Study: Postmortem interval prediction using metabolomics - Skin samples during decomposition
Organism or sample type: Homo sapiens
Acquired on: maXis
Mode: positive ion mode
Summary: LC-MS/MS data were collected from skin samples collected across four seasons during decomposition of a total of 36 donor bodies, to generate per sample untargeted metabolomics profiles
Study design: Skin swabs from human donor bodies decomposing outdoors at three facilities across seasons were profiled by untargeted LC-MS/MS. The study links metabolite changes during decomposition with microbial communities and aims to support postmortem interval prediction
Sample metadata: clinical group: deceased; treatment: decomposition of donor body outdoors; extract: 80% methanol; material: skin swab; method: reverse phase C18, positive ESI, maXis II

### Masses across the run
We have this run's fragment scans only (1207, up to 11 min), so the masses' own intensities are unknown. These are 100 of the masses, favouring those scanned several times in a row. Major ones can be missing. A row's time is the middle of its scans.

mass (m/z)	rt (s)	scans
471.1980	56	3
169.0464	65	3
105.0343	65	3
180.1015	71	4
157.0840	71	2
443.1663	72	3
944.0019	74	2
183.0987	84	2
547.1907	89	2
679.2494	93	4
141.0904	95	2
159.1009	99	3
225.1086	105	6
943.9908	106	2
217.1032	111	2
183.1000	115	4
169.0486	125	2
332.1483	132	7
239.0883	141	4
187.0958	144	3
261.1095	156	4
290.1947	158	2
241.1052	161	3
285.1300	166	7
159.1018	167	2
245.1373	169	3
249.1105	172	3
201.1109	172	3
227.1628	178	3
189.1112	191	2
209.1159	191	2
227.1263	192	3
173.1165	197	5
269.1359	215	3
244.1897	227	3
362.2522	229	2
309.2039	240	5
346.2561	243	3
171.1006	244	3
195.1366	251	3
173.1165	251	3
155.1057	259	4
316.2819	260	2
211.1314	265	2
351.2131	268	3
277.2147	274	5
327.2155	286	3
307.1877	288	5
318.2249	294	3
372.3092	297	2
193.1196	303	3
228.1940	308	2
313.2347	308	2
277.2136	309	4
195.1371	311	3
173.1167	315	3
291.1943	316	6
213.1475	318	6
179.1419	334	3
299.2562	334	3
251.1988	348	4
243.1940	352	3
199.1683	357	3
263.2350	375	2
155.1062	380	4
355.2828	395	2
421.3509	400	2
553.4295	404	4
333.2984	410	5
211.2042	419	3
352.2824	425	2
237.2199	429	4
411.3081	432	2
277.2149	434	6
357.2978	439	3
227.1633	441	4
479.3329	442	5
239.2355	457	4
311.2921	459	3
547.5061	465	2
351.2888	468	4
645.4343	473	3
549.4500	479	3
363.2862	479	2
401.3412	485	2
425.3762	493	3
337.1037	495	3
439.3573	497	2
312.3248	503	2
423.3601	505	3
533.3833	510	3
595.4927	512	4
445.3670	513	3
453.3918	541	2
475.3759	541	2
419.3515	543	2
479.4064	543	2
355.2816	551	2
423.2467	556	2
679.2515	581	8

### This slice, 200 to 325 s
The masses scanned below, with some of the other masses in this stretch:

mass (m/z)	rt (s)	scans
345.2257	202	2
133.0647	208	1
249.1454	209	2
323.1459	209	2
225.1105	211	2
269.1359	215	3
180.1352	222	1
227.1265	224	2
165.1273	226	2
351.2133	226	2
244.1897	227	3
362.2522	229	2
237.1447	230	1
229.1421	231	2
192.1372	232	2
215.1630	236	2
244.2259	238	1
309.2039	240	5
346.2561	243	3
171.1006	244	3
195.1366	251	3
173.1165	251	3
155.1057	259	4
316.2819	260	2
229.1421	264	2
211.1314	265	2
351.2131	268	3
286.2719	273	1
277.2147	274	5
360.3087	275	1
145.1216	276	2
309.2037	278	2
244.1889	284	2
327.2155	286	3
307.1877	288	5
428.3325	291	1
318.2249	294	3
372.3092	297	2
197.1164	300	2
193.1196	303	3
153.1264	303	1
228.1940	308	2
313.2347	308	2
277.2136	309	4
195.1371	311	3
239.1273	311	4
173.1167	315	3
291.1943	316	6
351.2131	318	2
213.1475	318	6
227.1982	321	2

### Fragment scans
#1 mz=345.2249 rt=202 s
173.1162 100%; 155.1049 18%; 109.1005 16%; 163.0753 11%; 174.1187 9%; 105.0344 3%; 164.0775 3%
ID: Ion formula C18H33O6+; adduct and structure open.
Assigned peaks:
  109.1005 = C8H13+
  163.0753 = C10H11O2+
  173.1162 = C9H17O3+ (loss of C9H16O3)

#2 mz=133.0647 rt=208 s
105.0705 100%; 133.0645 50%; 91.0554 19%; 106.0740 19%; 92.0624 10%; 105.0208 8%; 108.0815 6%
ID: Ion formula C9H9O+; adduct and structure open.
Assigned peaks:
  91.0554 = C7H7+ (loss of C2H2O)
  105.0705 = C8H9+ (loss of CO)
  133.0645 = C9H9O+ precursor

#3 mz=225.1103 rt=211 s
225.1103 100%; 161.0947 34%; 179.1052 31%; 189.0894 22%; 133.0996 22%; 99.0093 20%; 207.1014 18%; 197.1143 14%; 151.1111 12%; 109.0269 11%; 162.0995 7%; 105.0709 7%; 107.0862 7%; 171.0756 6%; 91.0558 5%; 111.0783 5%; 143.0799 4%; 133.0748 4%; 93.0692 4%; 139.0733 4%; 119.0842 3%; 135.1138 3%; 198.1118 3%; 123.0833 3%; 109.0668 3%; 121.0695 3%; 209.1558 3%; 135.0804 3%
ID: Ion formula C12H17O4+; adduct and structure open.
Assigned peaks:
  91.0558 = C7H7+ (loss of C5H10O4)
  93.0692 = C7H9+ (loss of C5H8O4)
  99.0093 = C4H3O3+ (loss of C8H14O)
  105.0709 = C8H9+ (loss of C4H8O4)
  107.0862 = C8H11+ (loss of C4H6O4)
  109.0269 = C6H5O2+ (loss of C6H12O2)
  119.0842 = C9H11+ (loss of C3H6O4)
  133.0996 = C10H13+ (loss of C2H4O4)
  135.0804 = C9H11O+ (loss of C3H6O3)
  151.1111 = C10H15O+ (loss of C2H2O3)
  161.0947 = C11H13O+ (loss of CH2O2 + H2O)
  179.1052 = C11H15O2+ (loss of CH2O2)
  189.0894 = C12H13O2+ (loss of 2 H2O)
  207.1014 = C12H15O3+ (loss of H2O)
  225.1103 = C12H17O4+ precursor

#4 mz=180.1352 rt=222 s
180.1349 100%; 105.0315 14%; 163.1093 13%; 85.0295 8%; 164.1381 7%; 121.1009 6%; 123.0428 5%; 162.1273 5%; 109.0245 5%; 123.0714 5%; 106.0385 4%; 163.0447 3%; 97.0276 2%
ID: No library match. No confident formula. Losses from the precursor: NH3 to 163.1093.

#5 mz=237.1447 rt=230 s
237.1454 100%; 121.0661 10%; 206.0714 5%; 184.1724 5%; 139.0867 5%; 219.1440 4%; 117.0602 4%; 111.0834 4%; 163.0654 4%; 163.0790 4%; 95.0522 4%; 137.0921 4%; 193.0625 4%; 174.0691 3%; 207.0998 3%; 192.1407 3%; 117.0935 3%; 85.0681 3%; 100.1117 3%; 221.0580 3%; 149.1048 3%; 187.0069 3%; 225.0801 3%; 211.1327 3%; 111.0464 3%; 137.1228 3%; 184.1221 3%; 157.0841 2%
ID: Tentative composition C12H22NaO3+. Another ion of the same compound would help confirm this.

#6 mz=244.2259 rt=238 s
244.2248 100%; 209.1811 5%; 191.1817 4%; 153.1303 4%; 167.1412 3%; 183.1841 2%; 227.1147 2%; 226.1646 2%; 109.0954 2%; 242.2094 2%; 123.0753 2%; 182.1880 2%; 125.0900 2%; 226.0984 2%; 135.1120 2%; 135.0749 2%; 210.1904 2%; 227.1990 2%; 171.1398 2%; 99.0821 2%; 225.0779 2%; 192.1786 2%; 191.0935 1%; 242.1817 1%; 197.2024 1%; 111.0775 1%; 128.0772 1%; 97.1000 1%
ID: Tentative composition C14H30NO2+.

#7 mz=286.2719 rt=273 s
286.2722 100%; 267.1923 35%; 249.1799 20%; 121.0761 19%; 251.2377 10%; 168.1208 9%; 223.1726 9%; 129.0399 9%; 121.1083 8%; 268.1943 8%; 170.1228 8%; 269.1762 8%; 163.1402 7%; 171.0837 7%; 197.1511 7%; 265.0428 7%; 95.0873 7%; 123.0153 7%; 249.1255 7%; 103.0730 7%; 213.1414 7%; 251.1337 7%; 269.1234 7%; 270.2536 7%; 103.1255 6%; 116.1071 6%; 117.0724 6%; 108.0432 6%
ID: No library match. No confident formula. Losses from the precursor: H2O + NH3 to 251.2377.

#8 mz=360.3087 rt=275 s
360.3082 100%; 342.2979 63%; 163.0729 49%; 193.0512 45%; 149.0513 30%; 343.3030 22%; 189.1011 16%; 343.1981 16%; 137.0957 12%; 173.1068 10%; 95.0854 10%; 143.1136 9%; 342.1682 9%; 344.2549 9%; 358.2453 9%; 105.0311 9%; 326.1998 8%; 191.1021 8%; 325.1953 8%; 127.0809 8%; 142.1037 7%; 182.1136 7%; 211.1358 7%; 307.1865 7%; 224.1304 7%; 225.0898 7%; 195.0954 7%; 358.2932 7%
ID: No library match. No confident formula. Losses from the precursor: H2O to 342.2979.

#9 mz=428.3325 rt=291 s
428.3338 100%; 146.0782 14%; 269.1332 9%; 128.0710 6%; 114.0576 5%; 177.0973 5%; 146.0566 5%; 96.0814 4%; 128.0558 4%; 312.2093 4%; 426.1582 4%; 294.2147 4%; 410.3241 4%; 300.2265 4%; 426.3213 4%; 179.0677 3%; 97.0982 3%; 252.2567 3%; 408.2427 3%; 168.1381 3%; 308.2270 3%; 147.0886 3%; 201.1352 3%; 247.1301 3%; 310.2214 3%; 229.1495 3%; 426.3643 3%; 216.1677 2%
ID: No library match. No confident formula. Losses from the precursor: H2O to 410.3241. Low-mass fragments fit 96.0814 C6H10N+.

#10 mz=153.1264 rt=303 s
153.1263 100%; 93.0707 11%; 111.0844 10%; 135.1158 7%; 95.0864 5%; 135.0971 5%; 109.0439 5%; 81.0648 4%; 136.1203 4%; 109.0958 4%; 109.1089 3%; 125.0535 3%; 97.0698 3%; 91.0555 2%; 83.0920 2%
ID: C10H17O+; most likely C10H16O as [M+H]+. No structure assigned.

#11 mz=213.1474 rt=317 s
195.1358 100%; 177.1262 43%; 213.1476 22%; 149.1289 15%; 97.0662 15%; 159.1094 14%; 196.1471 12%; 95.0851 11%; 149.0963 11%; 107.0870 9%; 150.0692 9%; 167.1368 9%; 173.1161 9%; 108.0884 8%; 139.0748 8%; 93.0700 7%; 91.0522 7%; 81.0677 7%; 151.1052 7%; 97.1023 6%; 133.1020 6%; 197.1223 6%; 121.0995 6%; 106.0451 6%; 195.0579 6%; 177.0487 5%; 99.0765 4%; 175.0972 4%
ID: Ion formula C12H21O3+; adduct and structure open.

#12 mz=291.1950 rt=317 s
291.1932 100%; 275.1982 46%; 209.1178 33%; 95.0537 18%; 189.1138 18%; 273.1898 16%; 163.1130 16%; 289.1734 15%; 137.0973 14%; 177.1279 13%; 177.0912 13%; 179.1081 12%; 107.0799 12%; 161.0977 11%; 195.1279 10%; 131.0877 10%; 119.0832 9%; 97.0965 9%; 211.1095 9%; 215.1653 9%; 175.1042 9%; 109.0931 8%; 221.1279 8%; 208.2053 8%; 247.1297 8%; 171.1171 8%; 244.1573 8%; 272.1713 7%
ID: Tentative composition C18H27O3+.

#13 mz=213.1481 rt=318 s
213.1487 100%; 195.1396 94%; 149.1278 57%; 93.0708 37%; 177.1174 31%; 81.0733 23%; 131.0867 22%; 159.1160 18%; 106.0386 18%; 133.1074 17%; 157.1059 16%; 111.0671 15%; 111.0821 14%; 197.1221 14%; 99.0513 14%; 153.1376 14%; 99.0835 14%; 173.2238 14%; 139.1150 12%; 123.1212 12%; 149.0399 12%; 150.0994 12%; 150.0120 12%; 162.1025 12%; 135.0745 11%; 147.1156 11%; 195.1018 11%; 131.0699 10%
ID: Ion formula C12H21O3+; adduct and structure open.

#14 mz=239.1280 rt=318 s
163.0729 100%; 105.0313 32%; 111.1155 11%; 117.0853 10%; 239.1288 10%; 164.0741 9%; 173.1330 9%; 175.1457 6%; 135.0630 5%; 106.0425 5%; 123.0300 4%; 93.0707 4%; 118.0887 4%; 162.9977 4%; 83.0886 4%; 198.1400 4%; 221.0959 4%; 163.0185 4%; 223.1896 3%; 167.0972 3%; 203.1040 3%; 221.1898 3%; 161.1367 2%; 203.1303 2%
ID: Ion formula C13H19O4+; adduct and structure open. A better scan would help confirm this. Much of the strong signal is not assigned to this ion.

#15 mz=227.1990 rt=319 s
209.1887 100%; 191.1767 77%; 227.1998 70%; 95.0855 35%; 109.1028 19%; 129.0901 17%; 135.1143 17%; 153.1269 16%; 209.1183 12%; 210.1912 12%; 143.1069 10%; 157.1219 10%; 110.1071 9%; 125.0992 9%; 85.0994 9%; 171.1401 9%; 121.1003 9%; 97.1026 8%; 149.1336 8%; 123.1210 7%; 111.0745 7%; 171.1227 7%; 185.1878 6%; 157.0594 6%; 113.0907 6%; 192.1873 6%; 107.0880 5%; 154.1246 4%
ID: [M+H]+ of C14H26O2; a weak lead is delta-Tetradecalactone, CCCCCCCCCC1CCCC(=O)O1 or something close to it.
Ranked candidates for C14H26O2 [M+H]+:
  delta-Tetradecalactone, CCCCCCCCCC1CCCC(=O)O1: 19%
  gamma-Tetradecalactone, CCCCCCCCCCC1CCC(=O)O1: 7%
  8-heptyloxocan-2-one, CCCCCCCC1CCCCCC(=O)O1: 4%
  something else: 70%
Assigned peaks:
  85.0994 = C6H13+ (loss of C8H14O2)
  95.0855 = C7H11+ (loss of C7H16O2)
  97.1026 = C7H13+ (loss of C7H14O2)
  109.1028 = C8H13+ (loss of C6H14O2)
  121.1003 = C9H13+
  129.0901 = C7H13O2+ (loss of C7H14)
  143.1069 = C8H15O2+ (loss of C6H12)
  149.1336 = C11H17+
  153.1269 = C10H17O+ (loss of C4H10O)
  157.1219 = C9H17O2+ (loss of C5H10)
  209.1887 = C14H25O+ (loss of H2O)
  227.1998 = C14H27O2+ precursor

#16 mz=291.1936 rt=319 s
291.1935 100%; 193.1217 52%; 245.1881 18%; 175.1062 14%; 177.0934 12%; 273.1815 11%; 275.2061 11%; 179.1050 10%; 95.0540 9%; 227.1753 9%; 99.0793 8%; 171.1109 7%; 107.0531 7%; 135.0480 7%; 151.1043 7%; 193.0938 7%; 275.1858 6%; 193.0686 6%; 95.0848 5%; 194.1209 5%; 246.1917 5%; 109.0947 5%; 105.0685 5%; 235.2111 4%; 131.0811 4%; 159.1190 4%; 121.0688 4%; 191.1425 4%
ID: Tentative composition C18H27O3+.

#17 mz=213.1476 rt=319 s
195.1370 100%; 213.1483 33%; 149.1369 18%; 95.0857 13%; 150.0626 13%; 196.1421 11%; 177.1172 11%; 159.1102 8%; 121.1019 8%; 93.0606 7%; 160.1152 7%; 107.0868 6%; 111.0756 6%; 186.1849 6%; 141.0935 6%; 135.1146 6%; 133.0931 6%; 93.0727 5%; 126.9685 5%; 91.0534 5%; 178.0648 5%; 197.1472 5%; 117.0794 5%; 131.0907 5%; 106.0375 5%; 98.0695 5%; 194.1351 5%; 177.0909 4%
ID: Tentative composition C12H21O3+.
Assigned peaks:
  91.0534 = C7H7+
  95.0857 = C7H11+ (loss of C5H10O3)
  107.0868 = C8H11+ (loss of C4H10O3)
  121.1019 = C9H13+ (loss of C3H8O3)
  195.1370 = C12H19O2+ (loss of H2O)
  213.1483 = C12H21O3+ precursor

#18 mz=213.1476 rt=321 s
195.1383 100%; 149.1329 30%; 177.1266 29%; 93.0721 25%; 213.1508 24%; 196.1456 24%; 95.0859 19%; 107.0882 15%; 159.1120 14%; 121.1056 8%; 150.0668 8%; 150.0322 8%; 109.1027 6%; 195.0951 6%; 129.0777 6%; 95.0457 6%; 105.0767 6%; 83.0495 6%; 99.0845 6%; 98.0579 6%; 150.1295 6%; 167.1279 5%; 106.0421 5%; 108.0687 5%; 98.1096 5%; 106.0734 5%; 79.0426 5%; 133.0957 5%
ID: C12H21O3+; most likely C12H20O3 as [M+H]+. No structure assigned.
Assigned peaks:
  83.0495 = C5H7O+ (loss of C7H14O2)
  95.0859 = C7H11+ (loss of C5H10O3)
  109.1027 = C8H13+ (loss of C4H8O3)
  149.1329 = C11H17+ (loss of CH2O2 + H2O)
  177.1266 = C12H17O+ (loss of 2 H2O)
  195.1383 = C12H19O2+ (loss of H2O)
  213.1508 = C12H21O3+ precursor

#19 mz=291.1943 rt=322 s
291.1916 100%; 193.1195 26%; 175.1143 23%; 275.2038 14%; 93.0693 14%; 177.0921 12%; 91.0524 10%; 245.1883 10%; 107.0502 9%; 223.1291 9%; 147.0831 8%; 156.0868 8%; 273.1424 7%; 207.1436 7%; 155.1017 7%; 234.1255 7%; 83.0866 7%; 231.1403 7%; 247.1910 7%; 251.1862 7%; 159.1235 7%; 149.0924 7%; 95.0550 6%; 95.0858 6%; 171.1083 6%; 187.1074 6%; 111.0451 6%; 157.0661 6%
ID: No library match. No confident formula. Losses from the precursor: CH2O2 to 245.1883. Low-mass fragments fit 83.0866 C6H11+.

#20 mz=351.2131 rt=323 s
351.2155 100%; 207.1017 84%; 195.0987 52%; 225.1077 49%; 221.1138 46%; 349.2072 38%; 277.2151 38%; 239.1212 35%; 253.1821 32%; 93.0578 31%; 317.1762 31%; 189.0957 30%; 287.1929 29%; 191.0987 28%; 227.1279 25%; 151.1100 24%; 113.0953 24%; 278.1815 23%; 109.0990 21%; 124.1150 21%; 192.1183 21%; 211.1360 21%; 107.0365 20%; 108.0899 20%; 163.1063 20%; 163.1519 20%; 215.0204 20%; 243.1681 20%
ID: Tentative composition C20H31O5+. A better scan would help confirm this. Much of the strong signal is not assigned to this ion.

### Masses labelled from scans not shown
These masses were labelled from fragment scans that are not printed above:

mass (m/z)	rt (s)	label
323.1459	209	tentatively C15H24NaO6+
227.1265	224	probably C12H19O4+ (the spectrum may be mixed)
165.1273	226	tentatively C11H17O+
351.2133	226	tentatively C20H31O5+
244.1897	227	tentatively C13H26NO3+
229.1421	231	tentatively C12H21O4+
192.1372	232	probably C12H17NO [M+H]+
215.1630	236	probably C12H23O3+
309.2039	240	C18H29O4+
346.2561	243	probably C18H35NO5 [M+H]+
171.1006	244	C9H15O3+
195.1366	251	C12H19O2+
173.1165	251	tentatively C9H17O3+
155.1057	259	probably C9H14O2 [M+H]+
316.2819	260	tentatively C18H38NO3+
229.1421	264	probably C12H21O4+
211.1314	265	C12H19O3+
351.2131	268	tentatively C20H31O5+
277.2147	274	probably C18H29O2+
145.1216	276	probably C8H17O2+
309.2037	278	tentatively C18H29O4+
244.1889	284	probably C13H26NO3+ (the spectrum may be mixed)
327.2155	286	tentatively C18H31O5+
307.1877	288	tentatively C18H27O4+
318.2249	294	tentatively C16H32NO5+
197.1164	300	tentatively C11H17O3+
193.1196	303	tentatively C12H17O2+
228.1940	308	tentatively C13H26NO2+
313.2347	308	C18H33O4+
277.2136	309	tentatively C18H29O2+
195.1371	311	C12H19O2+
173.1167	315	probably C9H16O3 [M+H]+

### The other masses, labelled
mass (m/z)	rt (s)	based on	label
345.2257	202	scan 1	C18H33O6+
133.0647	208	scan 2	C9H9O+
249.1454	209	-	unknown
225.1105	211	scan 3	C12H17O4+
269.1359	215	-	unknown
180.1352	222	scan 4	unknown
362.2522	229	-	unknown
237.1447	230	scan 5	tentatively C12H22NaO3+
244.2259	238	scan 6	tentatively C14H30NO2+
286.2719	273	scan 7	unknown
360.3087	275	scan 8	unknown
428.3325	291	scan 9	unknown
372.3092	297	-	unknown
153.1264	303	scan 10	probably C10H16O [M+H]+
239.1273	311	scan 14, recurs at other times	probably C13H19O4+ (the spectrum may be mixed) (perhaps background, or a peak's tail)
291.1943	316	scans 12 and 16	tentatively C18H27O3+
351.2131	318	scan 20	tentatively C20H31O5+ (the spectrum may be mixed)
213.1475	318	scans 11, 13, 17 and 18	probably C12H20O3 [M+H]+
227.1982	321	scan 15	tentatively delta-Tetradecalactone or an isomer, C14H26O2 [M+H]+